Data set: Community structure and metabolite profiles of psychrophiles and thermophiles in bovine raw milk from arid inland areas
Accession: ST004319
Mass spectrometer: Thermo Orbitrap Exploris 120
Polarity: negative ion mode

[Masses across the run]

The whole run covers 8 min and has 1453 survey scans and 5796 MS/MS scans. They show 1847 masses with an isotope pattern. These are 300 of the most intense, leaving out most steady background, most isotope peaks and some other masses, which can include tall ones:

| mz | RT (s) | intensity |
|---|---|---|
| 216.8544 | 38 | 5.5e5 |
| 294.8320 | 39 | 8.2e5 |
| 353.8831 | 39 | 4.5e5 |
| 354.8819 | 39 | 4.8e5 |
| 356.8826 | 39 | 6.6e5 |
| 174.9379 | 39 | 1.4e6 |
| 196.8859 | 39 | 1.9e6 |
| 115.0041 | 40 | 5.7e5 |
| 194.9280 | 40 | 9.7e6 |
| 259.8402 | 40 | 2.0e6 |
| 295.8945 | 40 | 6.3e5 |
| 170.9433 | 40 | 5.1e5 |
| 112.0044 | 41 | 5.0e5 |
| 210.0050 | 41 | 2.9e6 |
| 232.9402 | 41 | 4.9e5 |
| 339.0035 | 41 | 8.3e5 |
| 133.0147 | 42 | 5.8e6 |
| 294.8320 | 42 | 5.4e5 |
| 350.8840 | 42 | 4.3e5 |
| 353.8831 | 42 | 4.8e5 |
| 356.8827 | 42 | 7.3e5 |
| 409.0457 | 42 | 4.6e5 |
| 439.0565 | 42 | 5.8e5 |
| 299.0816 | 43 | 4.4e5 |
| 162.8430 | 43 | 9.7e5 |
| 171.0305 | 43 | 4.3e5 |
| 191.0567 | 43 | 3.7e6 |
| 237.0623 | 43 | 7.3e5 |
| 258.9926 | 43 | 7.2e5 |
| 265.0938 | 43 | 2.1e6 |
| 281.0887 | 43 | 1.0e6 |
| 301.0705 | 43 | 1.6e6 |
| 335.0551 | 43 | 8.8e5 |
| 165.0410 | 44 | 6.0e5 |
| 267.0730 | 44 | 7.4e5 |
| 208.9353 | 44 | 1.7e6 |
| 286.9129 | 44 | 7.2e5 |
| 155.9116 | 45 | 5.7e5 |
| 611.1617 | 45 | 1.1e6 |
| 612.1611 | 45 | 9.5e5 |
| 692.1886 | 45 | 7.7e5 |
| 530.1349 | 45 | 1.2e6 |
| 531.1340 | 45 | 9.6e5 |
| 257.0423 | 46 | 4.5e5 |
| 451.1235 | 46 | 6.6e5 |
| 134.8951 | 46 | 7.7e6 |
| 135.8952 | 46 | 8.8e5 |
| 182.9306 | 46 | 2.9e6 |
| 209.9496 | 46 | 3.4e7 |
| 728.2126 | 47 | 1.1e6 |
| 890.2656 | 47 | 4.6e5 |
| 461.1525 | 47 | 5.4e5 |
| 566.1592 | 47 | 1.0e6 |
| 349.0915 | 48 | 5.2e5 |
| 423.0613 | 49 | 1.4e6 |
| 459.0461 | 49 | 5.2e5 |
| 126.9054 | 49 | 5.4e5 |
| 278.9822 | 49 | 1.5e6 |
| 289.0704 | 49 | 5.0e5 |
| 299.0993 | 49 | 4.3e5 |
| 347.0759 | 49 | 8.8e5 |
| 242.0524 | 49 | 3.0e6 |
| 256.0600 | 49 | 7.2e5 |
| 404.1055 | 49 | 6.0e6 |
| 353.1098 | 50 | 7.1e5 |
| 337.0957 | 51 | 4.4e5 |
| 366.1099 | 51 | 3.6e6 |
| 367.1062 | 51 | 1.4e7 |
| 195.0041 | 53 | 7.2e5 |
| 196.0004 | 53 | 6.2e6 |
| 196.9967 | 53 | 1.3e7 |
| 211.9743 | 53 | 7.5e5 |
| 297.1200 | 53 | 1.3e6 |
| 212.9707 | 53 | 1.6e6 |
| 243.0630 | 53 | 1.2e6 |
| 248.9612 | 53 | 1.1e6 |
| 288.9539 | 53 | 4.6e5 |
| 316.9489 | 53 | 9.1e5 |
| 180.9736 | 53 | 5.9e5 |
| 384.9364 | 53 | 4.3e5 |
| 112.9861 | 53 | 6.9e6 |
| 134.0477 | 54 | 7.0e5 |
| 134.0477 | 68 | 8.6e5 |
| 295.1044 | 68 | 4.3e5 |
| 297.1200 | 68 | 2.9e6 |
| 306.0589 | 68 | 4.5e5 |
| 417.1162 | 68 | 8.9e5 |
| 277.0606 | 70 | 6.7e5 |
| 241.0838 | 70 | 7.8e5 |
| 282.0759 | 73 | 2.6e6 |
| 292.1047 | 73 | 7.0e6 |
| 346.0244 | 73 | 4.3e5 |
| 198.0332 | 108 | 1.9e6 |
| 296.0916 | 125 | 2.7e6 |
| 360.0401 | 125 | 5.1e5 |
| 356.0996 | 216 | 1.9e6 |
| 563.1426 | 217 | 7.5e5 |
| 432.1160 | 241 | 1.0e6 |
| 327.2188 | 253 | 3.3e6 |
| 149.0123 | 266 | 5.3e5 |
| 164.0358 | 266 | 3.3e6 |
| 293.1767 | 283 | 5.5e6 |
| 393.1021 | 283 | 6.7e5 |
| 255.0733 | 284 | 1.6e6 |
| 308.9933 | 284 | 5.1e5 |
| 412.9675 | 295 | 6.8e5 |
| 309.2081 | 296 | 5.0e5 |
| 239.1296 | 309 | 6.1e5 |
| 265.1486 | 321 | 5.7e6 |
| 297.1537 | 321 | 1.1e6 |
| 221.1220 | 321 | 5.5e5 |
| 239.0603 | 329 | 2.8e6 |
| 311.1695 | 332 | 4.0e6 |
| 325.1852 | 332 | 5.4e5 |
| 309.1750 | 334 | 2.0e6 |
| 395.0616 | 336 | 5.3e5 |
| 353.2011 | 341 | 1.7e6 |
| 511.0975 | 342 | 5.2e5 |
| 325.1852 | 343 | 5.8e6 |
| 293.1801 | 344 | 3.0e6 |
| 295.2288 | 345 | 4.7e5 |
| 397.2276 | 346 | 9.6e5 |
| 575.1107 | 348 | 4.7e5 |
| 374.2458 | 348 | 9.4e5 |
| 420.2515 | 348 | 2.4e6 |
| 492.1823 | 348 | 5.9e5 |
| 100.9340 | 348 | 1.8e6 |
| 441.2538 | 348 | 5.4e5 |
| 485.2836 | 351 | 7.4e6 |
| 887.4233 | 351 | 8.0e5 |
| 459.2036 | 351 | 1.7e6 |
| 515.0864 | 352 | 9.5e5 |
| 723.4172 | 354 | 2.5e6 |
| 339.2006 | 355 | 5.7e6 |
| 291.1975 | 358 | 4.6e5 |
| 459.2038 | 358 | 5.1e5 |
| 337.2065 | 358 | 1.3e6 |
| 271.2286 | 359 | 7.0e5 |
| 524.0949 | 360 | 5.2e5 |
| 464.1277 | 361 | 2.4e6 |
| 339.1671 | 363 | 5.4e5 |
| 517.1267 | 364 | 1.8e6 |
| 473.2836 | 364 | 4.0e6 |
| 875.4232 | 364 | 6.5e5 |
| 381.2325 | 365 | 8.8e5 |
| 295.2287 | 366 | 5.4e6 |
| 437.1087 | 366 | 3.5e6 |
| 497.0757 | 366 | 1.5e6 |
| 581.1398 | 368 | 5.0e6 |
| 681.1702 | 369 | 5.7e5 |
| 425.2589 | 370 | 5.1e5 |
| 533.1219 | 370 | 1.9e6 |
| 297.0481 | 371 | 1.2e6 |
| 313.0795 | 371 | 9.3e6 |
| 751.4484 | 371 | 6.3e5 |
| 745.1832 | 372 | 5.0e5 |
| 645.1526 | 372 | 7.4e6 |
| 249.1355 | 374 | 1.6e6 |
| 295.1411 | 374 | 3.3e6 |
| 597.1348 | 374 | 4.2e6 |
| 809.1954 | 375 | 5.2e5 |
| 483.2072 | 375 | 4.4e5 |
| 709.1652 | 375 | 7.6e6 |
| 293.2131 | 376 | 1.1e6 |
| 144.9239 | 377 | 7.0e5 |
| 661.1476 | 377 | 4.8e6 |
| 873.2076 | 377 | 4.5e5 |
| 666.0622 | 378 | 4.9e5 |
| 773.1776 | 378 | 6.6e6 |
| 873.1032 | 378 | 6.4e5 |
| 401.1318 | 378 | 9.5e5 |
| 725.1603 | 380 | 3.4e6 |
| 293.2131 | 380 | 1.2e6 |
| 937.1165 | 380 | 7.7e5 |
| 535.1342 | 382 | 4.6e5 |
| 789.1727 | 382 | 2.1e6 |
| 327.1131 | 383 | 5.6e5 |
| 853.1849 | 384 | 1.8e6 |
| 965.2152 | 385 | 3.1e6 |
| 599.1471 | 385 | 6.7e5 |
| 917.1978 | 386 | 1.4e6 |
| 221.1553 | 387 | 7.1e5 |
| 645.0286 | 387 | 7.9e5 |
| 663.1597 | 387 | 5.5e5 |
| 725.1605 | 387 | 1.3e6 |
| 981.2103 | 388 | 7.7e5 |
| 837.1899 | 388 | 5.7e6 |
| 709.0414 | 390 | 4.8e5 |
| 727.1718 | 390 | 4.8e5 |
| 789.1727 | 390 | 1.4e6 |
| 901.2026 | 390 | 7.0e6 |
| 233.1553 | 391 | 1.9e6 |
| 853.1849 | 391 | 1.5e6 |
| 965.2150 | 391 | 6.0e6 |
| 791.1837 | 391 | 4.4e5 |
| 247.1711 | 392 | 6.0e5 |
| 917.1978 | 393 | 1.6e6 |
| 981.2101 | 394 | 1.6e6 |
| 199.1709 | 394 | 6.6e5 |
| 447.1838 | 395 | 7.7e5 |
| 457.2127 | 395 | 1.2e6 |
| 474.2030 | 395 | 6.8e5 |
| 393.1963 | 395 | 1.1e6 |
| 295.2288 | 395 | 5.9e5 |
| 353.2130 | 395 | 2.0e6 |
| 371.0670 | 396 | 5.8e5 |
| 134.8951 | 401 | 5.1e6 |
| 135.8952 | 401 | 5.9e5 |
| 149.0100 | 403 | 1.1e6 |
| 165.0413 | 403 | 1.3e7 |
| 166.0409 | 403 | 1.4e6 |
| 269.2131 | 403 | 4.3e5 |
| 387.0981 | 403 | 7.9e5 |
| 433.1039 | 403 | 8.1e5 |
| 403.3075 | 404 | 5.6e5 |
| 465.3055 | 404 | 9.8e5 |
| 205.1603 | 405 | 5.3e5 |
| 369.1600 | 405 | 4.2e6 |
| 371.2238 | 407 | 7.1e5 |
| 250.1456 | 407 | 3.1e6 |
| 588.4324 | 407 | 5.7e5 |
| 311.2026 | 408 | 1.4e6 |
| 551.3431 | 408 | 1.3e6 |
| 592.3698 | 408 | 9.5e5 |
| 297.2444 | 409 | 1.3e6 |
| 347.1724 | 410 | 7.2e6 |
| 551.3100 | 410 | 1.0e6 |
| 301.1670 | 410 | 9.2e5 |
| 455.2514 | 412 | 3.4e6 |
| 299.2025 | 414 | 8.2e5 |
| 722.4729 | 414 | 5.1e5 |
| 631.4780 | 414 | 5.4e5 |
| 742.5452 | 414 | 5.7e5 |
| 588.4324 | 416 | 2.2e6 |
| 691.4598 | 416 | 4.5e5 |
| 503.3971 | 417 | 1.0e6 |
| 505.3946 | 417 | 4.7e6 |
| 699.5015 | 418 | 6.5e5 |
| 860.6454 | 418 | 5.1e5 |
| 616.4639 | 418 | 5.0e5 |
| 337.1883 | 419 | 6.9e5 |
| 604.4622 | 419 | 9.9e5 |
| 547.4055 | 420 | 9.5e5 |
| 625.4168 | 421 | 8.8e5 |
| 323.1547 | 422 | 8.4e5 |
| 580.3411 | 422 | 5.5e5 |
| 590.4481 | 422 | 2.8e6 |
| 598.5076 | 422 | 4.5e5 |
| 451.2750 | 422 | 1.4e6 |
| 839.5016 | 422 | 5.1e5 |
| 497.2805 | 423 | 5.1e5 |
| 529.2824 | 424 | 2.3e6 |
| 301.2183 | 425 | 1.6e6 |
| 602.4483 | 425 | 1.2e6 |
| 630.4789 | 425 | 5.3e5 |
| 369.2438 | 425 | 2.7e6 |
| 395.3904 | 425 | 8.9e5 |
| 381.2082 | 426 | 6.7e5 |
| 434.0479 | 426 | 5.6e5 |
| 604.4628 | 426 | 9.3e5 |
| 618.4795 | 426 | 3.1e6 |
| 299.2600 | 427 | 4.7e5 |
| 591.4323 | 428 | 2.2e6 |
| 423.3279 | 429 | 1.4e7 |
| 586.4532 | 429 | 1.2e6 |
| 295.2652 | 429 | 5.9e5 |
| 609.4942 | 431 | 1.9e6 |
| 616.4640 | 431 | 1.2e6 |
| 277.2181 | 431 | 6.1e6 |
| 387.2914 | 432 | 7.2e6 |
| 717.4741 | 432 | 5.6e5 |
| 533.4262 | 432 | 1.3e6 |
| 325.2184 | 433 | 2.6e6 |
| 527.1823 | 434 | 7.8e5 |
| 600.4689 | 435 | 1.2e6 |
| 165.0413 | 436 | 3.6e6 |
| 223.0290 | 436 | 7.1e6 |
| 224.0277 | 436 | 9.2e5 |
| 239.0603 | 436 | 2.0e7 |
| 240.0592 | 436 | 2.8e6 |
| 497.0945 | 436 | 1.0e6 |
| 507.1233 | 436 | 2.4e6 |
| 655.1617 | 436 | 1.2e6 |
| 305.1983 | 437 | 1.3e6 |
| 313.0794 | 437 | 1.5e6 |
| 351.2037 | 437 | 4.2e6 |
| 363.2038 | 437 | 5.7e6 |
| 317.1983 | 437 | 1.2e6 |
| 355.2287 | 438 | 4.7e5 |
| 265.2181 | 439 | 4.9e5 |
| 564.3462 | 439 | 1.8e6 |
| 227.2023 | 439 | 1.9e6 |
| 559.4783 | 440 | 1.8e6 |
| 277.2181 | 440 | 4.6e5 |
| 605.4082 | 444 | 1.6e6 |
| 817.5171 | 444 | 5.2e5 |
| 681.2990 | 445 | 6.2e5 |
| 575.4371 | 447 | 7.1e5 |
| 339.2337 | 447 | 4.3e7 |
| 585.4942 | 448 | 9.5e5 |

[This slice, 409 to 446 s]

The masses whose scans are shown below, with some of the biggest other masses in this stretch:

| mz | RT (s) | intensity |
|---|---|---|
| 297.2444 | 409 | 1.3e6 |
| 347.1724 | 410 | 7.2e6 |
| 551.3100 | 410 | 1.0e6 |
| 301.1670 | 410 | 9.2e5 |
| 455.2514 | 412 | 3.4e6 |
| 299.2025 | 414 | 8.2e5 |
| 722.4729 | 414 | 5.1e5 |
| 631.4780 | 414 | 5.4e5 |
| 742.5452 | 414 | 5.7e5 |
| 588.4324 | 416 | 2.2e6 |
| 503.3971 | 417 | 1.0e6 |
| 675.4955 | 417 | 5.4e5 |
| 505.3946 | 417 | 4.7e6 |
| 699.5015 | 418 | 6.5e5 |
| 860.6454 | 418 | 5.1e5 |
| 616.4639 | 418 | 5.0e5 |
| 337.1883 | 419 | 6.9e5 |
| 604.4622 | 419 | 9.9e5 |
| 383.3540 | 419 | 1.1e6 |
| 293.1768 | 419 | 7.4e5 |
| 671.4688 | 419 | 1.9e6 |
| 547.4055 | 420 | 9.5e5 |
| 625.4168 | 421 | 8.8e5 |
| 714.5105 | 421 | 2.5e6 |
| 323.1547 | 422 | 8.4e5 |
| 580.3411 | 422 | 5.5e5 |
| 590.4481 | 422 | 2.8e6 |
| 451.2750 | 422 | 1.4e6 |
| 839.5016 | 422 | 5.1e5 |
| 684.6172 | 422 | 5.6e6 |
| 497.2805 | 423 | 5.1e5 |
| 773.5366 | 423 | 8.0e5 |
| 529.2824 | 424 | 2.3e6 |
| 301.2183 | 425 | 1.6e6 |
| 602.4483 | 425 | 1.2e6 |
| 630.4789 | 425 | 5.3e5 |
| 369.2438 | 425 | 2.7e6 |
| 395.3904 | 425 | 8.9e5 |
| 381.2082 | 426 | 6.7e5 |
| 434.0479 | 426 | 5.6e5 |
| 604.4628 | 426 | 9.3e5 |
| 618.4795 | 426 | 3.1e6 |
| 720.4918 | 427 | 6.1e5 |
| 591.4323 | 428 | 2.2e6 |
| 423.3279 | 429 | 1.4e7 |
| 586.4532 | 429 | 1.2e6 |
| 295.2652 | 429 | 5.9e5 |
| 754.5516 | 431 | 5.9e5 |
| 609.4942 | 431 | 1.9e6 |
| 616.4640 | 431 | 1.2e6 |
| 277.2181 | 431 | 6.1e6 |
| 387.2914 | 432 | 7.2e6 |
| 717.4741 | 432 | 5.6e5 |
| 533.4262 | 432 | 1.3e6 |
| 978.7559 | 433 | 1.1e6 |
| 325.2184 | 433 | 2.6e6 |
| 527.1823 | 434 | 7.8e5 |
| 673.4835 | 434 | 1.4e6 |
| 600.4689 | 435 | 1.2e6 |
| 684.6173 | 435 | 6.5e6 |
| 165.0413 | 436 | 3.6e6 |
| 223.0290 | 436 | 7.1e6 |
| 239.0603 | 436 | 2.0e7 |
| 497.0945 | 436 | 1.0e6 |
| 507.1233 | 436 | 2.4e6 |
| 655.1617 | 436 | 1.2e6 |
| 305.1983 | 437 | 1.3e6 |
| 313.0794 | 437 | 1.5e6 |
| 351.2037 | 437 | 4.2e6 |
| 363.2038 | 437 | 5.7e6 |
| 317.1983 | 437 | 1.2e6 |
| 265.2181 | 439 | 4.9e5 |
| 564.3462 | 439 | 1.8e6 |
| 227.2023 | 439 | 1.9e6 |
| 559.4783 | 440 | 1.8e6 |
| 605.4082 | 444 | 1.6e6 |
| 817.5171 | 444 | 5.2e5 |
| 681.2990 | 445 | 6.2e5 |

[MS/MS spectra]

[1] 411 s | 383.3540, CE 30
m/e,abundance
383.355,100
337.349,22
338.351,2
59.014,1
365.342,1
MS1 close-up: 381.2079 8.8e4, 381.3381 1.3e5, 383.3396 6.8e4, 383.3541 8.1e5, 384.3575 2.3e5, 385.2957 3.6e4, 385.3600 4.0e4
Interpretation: The ion is C24H47O3-. Confidence 1.00. Class: Fatty Acyls.
Peak assignments:
  59.014: C2H3O2-
  337.349: C23H45O-
  383.355: precursor

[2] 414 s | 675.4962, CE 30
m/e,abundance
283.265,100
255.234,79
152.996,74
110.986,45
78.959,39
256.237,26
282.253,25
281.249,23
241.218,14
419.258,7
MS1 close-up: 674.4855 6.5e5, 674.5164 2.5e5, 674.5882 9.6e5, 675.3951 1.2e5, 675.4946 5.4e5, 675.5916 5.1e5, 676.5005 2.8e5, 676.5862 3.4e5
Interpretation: Ion C37H72O8P-, likely [M-H]- of C37H73O8P; structure open. Confidence 0.92.
Peak assignments:
  78.959: O3P-
  110.986: CH4O4P-
  152.996: C3H6O5P-
  241.218: C15H29O2-
  255.234: C16H31O2-
  281.249: C18H33O2-
  283.265: C18H35O2-
  419.258: C21H40O6P-

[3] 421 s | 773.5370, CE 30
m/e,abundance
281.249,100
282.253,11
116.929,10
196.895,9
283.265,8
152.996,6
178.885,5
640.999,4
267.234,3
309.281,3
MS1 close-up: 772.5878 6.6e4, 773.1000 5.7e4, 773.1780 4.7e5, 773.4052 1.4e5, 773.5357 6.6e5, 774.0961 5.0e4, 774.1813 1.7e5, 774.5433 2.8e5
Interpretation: The ion is C42H78O10P-. Confidence 0.93.
Peak assignments:
  152.996: C3H6O5P-
  281.249: C18H33O2-
  283.265: C18H35O2-

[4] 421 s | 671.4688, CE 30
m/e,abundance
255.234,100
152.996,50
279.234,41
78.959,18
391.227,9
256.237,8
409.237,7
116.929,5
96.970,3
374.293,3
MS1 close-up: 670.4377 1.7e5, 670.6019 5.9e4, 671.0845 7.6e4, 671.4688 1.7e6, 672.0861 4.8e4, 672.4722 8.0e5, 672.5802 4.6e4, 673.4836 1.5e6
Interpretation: phosphatidic acid; PA 16:0_18:2; C37H69O8P; [M-H]-. Chain lengths come from the fragments; sn-positions and double-bond positions are open.
Peak assignments:
  78.959: O3P-
  152.996: C3H6O5P-
  255.234: C16H31O2-
  279.234: C18H31O2-
  391.227: C19H36O6P-
  409.237: C19H38O7P-

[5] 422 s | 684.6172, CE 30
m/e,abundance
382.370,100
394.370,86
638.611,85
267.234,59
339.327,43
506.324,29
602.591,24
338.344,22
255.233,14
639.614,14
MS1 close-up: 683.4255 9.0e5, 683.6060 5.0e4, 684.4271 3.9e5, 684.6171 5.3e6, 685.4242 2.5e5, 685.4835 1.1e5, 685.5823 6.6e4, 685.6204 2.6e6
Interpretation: The ion is C41H82NO6-. Confidence 1.00.
Peak assignments:
  255.233: C16H31O2-
  267.234: C17H31O2-
  338.344: C22H44NO-
  339.327: C22H43O2-
  382.370: C24H48NO2-
  394.370: C25H48NO2-
  602.591: C40H76NO2-
  638.611: C40H80NO4-

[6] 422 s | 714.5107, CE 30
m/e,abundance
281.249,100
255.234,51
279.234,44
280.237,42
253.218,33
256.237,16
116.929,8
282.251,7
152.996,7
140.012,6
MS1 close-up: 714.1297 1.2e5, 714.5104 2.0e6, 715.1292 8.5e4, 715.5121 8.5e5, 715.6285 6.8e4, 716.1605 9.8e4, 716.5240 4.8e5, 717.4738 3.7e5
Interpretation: [M-H]- of PE 34:2, C39H74NO8P (rule-based lipid annotation). Sum composition; the individual chains are not resolved.
Peak assignments:
  140.012: C2H7NO4P-
  152.996: C3H6O5P-
  253.218: C16H29O2-
  255.234: C16H31O2-
  279.234: C18H31O2-
  281.249: C18H33O2-

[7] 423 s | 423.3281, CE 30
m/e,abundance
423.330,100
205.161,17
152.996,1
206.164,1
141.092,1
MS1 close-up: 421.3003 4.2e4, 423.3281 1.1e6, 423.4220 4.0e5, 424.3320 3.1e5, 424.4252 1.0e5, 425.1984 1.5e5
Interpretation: The ion is C29H43O2-. Confidence 0.99.
Peak assignments:
  141.092: C8H13O2-
  205.161: C14H21O-
  423.330: precursor
Ranked candidates for C29H44O2 [M-H]-:
  Antioxidant 702, CC(C)(C)c1cc(Cc2cc(C(C)(C)C)c(O)c(C(C)(C)C)c2)cc(C(C)(C)C)c1O 7%
  CC(C)CCCCCc1ccc(O)c(Cc2cc(CCCCCC(C)C)ccc2O)c1 4%
  2-[(2-hydroxy-3-octylphenyl)methyl]-6-octylphenol, CCCCCCCCc1cccc(Cc2cccc(CCCCCCCC)c2O)c1O 4%
  CCCCCCCc1cc(C)cc(Cc2cc(C)cc(CCCCCCC)c2O)c1O 4%
  2,4-dibutyl-6-[(3,5-dibutyl-2-hydroxyphenyl)methyl]phenol, CCCCc1cc(CCCC)c(O)c(Cc2cc(CCCC)cc(CCCC)c2O)c1 4%
  something else 77%

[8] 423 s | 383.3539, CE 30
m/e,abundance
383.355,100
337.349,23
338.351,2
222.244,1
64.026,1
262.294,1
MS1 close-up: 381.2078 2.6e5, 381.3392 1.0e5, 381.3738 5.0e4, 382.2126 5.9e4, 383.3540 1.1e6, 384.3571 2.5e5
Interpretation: The ion is C24H47O3-. Confidence 0.99. Class: Fatty Acyls.
Peak assignments:
  337.349: C23H45O-
  383.355: precursor

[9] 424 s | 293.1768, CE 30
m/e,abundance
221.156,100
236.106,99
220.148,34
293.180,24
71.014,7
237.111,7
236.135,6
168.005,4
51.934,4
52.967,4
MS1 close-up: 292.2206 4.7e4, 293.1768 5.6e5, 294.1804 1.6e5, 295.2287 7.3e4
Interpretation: The ion is C17H25O4-. Confidence 1.00.
Peak assignments:
  71.014: C3H3O2-
  220.148: C14H20O2-•
  221.156: C14H21O2-
  236.106: C13H16O4-•
  293.180: precursor

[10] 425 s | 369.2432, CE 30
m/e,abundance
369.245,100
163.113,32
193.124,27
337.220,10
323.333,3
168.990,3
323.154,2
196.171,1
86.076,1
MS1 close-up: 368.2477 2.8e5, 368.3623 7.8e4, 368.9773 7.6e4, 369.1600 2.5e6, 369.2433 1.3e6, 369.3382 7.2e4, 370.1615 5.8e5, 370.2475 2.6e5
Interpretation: Ion C24H33O3-, likely [M-H]- of C24H34O3; structure open. Confidence 0.98.
Peak assignments:
  163.113: C11H15O-
  193.124: C12H17O2-
  369.245: precursor

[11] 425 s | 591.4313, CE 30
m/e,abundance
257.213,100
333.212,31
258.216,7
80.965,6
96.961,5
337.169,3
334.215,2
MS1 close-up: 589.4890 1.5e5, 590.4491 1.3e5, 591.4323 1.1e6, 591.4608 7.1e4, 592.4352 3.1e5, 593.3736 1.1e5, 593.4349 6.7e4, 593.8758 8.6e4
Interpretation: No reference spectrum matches. Ranked ion formulas (unconfirmed): C32H63O7S-, score 0.23.

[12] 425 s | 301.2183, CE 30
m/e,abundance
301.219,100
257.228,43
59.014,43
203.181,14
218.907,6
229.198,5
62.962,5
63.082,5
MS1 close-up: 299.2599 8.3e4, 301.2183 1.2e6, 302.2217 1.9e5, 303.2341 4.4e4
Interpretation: Likely the lipid FA 20:5 (C20H30O2, [M-H]-). Confidence 0.90.
Peak assignments:
  59.014: C2H3O2-
  203.181: C15H23-
  229.198: C17H25-
  257.228: C19H29-
  301.219: precursor

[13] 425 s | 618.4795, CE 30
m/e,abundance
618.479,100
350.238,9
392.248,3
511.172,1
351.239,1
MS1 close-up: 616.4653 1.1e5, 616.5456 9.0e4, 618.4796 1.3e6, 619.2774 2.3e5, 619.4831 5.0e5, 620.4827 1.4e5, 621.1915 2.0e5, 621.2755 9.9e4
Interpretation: Ion C34H68NO6S-, likely [M-H]- of C34H69NO6S; structure open. Confidence 0.78.
Peak assignments:
  350.238: C17H36NO4S-
  392.248: C19H38NO5S-
  618.479: precursor
Ranked candidates for C34H69NO6S [M-H]-:
  Sulfobacin A, CC(C)CCCCCCCCCCCC(O)CC(=O)NC(CS(=O)(=O)O)C(O)CCCCCCCCCCCC(C)C 49%
  something else 51%

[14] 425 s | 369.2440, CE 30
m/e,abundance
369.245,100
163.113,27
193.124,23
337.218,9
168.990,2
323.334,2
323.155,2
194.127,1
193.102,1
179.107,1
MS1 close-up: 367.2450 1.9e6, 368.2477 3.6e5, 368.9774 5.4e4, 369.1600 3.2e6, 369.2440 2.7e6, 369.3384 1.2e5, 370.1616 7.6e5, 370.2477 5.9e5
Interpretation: Ion C24H33O3-, likely [M-H]- of C24H34O3; structure open. Confidence 0.99.
Peak assignments:
  163.113: C11H15O-
  193.124: C12H17O2-
  337.218: C23H29O2-
  369.245: precursor

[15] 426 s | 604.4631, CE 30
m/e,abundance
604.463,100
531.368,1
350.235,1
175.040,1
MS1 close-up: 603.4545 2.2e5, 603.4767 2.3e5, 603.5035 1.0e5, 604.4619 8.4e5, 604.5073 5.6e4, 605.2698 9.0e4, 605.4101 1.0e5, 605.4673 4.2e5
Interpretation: Ion formula probably C33H66NO6S-. A better scan would help confirm this.

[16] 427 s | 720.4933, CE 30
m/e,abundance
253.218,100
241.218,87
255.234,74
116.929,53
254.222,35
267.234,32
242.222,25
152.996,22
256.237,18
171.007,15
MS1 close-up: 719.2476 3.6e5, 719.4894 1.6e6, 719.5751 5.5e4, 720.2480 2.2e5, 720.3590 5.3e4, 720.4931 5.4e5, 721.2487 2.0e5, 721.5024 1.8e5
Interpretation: The ion is C38H72O10P-. What was isolated is the M+1 isotope of that ion. Confidence 0.98.

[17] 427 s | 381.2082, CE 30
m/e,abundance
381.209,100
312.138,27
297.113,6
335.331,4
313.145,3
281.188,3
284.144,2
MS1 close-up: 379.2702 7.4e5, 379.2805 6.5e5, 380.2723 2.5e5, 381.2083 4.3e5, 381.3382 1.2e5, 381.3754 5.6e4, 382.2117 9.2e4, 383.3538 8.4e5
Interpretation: Ion C24H29O4-, likely [M-H]- of C24H30O4; structure open. Confidence 0.95.
Peak assignments:
  312.138: C19H20O4-•
  313.145: C19H21O4-
  381.209: precursor

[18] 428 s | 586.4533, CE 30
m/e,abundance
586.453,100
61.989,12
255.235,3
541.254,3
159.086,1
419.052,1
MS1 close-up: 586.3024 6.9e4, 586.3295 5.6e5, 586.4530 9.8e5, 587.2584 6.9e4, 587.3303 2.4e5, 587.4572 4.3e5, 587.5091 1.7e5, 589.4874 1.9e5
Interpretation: Ion formula probably C33H64NO5S-. Confidence 0.86.
Peak assignments:
  159.086: C8H15OS-
  255.235: C16H31O2-
  586.453: precursor

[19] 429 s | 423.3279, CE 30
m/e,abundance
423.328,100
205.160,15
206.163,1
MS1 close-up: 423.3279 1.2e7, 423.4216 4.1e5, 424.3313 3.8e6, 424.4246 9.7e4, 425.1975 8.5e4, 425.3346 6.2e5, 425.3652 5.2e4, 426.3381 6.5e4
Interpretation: Ion C29H43O2-, likely [M-H]- of C29H44O2; structure open. Confidence 0.99. Class: Benzene and substituted derivatives.
Peak assignments:
  205.160: C14H21O-
  423.328: precursor
Ranked candidates for C29H44O2 [M-H]-:
  CC(C)(C)c1cc(Cc2cc(C(C)(C)C)cc(C(C)(C)C)c2O)c(O)c(C(C)(C)C)c1 21%
  Antioxidant 702, CC(C)(C)c1cc(Cc2cc(C(C)(C)C)c(O)c(C(C)(C)C)c2)cc(C(C)(C)C)c1O 8%
  CC(C)(C)CC(C)(C)c1ccc(O)c(Cc2cc(C(C)(C)CC(C)(C)C)ccc2O)c1 8%
  CC(C)(C)c1cc(O)c(Cc2c(O)cc(C(C)(C)C)cc2C(C)(C)C)c(C(C)(C)C)c1 4%
  something else 59%

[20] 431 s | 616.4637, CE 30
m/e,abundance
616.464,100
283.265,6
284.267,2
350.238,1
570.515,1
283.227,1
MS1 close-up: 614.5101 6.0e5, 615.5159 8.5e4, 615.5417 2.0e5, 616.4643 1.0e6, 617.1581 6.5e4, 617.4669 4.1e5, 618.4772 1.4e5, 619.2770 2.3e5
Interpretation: Ion C34H66NO6S-, likely [M-H]- of C34H67NO6S; structure open. A better scan would help confirm this. Confidence 0.76.
Peak assignments:
  283.265: C18H35O2-
  350.238: C17H36NO4S-
  616.464: precursor
Ranked candidates for C34H67NO6S [M-H]-:
  Flavocristamide A, CC(C)CCCCCCCCCC=CC(O)C(CS(=O)(=O)O)NC(=O)CC(O)CCCCCCCCCCCC(C)C 35%
  CCCCCCCCCCCCC=CC(O)C(CS(=O)(=O)O)NC(=O)C(O)CCCCCCCCCCCCCCC 5%
  something else 60%

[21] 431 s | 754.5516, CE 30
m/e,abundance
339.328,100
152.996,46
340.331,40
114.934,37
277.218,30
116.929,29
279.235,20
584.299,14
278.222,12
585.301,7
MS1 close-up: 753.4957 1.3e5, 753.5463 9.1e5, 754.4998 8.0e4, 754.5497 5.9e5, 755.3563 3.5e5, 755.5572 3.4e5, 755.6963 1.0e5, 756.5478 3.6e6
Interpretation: Lipid PA 40:3 (C43H79O8P, [M-H]-); chains and positions are not fixed. What was isolated is the M+1 isotope of that ion. Confidence 0.92.

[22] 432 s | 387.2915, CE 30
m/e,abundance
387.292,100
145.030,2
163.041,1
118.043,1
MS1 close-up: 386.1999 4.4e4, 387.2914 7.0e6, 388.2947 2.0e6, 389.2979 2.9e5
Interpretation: Ion C25H39O3-, likely [M-H]- of C25H40O3; structure open. Confidence 0.95. Class: Cinnamic acids and derivatives.
Peak assignments:
  118.043: C8H6O-•
  145.030: C9H5O2-
  163.041: C9H7O3-
  387.292: precursor
Ranked candidates for C25H40O3 [M-H]-:
  Hexadecyl 3-(4-hydroxyphenyl)prop-2-enoate, CCCCCCCCCCCCCCCCOC(=O)C=Cc1ccc(O)cc1 22%
  something else 78%

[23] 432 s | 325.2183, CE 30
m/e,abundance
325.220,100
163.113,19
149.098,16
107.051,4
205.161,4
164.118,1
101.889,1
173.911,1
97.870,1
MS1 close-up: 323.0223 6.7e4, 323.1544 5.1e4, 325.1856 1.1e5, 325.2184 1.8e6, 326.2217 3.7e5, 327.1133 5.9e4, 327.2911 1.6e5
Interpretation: Ion C22H29O2-, likely [M-H]- of C22H30O2; structure open. Confidence 1.00. Class: Benzene and substituted derivatives.
Peak assignments:
  107.051: C7H7O-
  149.098: C10H13O-
  163.113: C11H15O-
  205.161: C14H21O-
  325.220: precursor
Ranked candidates for C22H30O2 [M-H]-:
  Cc1cc(Cc2cc(C)cc(C(C)(C)C)c2O)c(O)c(C(C)C)c1 15%
  2,4-ditert-butyl-6-[(2-hydroxy-5-methylphenyl)methyl]phenol, Cc1ccc(O)c(Cc2cc(C(C)(C)C)cc(C(C)(C)C)c2O)c1 6%
  2,6-ditert-butyl-4-[(2-hydroxy-5-methylphenyl)methyl]phenol, Cc1ccc(O)c(Cc2cc(C(C)(C)C)c(O)c(C(C)(C)C)c2)c1 3%
  something else 76%

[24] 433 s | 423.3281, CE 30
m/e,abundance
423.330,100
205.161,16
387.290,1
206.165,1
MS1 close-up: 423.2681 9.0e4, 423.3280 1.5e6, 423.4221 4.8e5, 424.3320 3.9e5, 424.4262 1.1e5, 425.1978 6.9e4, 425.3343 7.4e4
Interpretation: Ion C29H43O2-, likely [M-H]- of C29H44O2; structure open. Confidence 0.75.
Peak assignments:
  205.161: C14H21O-
  423.330: precursor
Ranked candidates for C29H44O2 [M-H]-:
  CC(C)(C)CC(C)(C)c1ccc(O)c(Cc2cc(C(C)(C)CC(C)(C)C)ccc2O)c1 28%
  CC(C)(C)c1cc(Cc2cc(C(C)(C)C)cc(C(C)(C)C)c2O)c(O)c(C(C)(C)C)c1 9%
  CCCCCCCc1cc(C)cc(Cc2cc(C)cc(CCCCCCC)c2O)c1O 6%
  2-[(2-hydroxy-3-octylphenyl)methyl]-6-octylphenol, CCCCCCCCc1cccc(Cc2cccc(CCCCCCCC)c2O)c1O 6%
  CC(C)CCCCCc1ccc(O)c(Cc2cc(CCCCCC(C)C)ccc2O)c1 6%
  something else 45%

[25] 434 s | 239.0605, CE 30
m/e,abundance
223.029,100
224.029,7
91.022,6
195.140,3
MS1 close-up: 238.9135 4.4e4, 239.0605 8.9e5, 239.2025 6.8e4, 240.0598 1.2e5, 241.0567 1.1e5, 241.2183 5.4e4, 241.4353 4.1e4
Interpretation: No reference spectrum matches. Ranked ion formulas (unconfirmed): C8H15O6S-, score 0.63. The first would be C8H16O6S as [M-H]-. Under C8H15O6S-: fragments: 223.029 C7H11O6S-, 91.022 C3H7OS-.

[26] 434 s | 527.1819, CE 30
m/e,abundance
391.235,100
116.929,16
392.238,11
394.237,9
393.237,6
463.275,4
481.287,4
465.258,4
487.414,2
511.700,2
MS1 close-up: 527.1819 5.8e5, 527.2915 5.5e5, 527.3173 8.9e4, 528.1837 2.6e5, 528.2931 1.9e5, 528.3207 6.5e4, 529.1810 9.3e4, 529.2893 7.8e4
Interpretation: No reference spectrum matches. Ranked ion formulas (unconfirmed): C21H35O13S-, score 0.23. The spectrum may be mixed.

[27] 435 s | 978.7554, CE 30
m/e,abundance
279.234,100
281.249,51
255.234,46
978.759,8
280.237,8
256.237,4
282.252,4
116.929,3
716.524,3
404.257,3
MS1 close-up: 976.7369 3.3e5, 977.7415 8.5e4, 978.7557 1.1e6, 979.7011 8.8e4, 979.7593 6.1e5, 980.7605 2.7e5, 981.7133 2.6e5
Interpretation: Ion C57H105NO9P-, likely [M-H]- of C57H106NO9P; structure open. Confidence 0.99.
Peak assignments:
  255.234: C16H31O2-
  279.234: C18H31O2-
  281.249: C18H33O2-
  978.759: precursor
Ranked candidates for C57H106NO9P [M-H]-:
  CCCCCC=CCC=CCCCCCCCC(=O)OC(COC(=O)CCCCCCCCCCCCCCC)COP(=O)(O)OCCNC(=O)CCCCCCCCCC=CCCCCCC 19%
  something else 81%

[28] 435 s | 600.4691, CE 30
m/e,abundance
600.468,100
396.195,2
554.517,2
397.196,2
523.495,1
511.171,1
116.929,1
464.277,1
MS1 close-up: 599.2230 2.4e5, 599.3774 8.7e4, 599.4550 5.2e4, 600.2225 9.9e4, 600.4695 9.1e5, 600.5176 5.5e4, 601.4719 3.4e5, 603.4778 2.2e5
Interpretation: Ion formula probably C34H66NO5S-. A better scan would help confirm this.

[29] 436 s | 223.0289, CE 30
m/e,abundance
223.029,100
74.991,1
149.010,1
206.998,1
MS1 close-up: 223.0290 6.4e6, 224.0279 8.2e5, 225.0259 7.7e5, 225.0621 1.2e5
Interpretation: Ion formula probably C7H11O6S-. A better scan would help confirm this. Confidence 0.84.
Peak assignments:
  74.991: C2H3OS-
  149.010: C4H5O6-
  206.998: C6H7O6S-
  223.029: precursor

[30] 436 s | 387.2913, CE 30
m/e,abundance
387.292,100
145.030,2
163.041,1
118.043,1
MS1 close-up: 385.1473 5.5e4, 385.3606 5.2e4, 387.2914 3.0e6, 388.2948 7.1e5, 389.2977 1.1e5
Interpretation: [M-H]- of C25H40O3; probably Hexadecyl 3-(4-hydroxyphenyl)prop-2-enoate, CCCCCCCCCCCCCCCCOC(=O)C=Cc1ccc(O)cc1 or a near isomer. Confidence 0.71.
Peak assignments:
  118.043: C8H6O-•
  145.030: C9H5O2-
  163.041: C9H7O3-
  387.292: precursor

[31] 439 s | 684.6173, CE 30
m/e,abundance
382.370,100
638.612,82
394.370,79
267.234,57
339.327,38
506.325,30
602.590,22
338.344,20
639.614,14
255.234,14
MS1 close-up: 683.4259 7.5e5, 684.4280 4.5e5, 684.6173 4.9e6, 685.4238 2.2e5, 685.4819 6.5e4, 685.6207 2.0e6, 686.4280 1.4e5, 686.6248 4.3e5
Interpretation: The ion is C41H82NO6-. Confidence 1.00.
Peak assignments:
  255.234: C16H31O2-
  267.234: C17H31O2-
  338.344: C22H44NO-
  339.327: C22H43O2-
  382.370: C24H48NO2-
  394.370: C25H48NO2-
  602.590: C40H76NO2-
  638.612: C40H80NO4-

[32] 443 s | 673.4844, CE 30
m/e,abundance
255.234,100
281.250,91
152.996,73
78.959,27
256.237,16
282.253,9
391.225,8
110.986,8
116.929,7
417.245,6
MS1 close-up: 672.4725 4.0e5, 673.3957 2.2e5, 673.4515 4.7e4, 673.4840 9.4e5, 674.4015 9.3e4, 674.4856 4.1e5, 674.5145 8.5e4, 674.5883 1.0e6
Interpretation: The fragments point to phosphatidic acid: PA 16:0_18:1, C37H71O8P, [M-H]-. Double-bond positions are not determined.
Peak assignments:
  78.959: O3P-
  110.986: CH4O4P-
  152.996: C3H6O5P-
  255.234: C16H31O2-
  281.250: C18H33O2-

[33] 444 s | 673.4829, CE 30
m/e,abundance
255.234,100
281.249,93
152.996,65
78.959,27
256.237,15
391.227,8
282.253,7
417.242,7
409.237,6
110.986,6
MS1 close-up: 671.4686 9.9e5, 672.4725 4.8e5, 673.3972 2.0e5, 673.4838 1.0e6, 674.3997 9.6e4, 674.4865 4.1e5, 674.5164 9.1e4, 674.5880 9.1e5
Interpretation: Lipid: PA 16:0_18:1 (C37H71O8P, [M-H]-).
Peak assignments:
  78.959: O3P-
  110.986: CH4O4P-
  152.996: C3H6O5P-
  255.234: C16H31O2-
  281.249: C18H33O2-
  391.227: C19H36O6P-
  409.237: C19H38O7P-
  417.242: C21H38O6P-

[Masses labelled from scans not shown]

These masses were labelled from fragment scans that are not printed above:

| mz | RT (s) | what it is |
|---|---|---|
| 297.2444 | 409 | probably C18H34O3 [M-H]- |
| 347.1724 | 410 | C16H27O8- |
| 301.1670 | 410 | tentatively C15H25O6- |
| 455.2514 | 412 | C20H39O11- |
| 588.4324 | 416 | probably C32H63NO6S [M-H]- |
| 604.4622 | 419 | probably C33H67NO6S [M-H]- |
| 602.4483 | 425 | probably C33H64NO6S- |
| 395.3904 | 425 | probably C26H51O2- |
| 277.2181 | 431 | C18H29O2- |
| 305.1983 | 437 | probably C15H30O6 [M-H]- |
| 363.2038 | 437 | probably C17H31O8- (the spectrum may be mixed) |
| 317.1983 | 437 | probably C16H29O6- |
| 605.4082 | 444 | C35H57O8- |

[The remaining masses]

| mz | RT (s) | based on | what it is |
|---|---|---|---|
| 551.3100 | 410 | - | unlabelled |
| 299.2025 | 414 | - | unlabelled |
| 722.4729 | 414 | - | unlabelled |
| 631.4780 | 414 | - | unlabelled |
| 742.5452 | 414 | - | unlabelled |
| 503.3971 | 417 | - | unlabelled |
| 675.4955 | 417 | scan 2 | probably C37H73O8P [M-H]- |
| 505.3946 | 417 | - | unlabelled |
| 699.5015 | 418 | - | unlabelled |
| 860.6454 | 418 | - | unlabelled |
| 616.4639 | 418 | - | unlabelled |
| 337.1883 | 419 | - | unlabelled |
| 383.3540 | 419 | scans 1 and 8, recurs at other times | C24H47O3- (perhaps background, or a peak's tail) |
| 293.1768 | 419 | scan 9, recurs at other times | C17H25O4- (perhaps background, or a peak's tail) |
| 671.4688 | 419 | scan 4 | PA 16:0_18:2, C37H69O8P [M-H]- |
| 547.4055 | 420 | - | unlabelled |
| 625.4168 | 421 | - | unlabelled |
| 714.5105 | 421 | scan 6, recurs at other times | PE 34:2, C39H74NO8P [M-H]- (perhaps background, or a peak's tail) |
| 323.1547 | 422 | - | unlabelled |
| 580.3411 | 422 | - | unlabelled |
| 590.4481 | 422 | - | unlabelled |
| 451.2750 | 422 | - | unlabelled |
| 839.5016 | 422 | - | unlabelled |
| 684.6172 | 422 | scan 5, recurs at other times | C41H82NO6- (perhaps background, or a peak's tail) |
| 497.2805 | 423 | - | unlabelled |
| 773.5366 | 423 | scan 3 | C42H78O10P- |
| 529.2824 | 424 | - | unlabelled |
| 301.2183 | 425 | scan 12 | likely FA 20:5, C20H30O2 [M-H]- |
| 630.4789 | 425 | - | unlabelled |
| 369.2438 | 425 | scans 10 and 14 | probably C24H34O3 [M-H]- |
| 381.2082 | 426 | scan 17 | probably C24H30O4 [M-H]- |
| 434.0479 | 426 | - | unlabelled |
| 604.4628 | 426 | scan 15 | tentatively C33H66NO6S- |
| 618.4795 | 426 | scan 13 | probably C34H69NO6S [M-H]- |
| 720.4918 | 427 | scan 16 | perhaps an isotope peak of C38H72O10P- |
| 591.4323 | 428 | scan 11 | unlabelled |
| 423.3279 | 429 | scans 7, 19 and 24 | probably C29H44O2 [M-H]- |
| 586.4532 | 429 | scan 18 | tentatively C33H64NO5S- |
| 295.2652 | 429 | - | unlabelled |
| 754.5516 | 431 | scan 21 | perhaps an isotope peak of C43H78O8P- |
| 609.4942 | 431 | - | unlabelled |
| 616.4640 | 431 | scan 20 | probably C34H67NO6S [M-H]- |
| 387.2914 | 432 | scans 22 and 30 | likely Hexadecyl 3-(4-hydroxyphenyl)prop-2-enoate or an isomer, C25H40O3 [M-H]- |
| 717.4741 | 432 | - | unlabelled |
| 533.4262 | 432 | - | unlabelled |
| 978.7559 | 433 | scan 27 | probably C57H106NO9P [M-H]- |
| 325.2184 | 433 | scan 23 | probably C22H30O2 [M-H]- |
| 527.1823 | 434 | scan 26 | unlabelled |
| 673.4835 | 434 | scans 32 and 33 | PA 16:0_18:1, C37H71O8P [M-H]- |
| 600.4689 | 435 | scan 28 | tentatively C34H66NO5S- |
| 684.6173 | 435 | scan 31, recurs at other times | C41H82NO6- (perhaps background, or a peak's tail) |
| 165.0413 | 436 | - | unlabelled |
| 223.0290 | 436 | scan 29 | tentatively C7H11O6S- |
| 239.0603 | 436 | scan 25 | unlabelled |
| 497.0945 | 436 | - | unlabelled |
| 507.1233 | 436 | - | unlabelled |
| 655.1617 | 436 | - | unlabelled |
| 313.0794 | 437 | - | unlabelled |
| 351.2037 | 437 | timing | probably [M+HCOO]- of the molecule that gives 305.1983 (C15H30O6) |
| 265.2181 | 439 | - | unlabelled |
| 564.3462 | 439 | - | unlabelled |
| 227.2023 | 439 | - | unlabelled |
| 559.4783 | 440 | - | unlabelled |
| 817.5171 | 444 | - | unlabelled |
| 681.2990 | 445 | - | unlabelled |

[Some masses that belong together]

- At 437 s, 2 masses probably come from one molecule, C15H30O6: 305.1983 [M-H]- and 351.2037 [M+HCOO]-.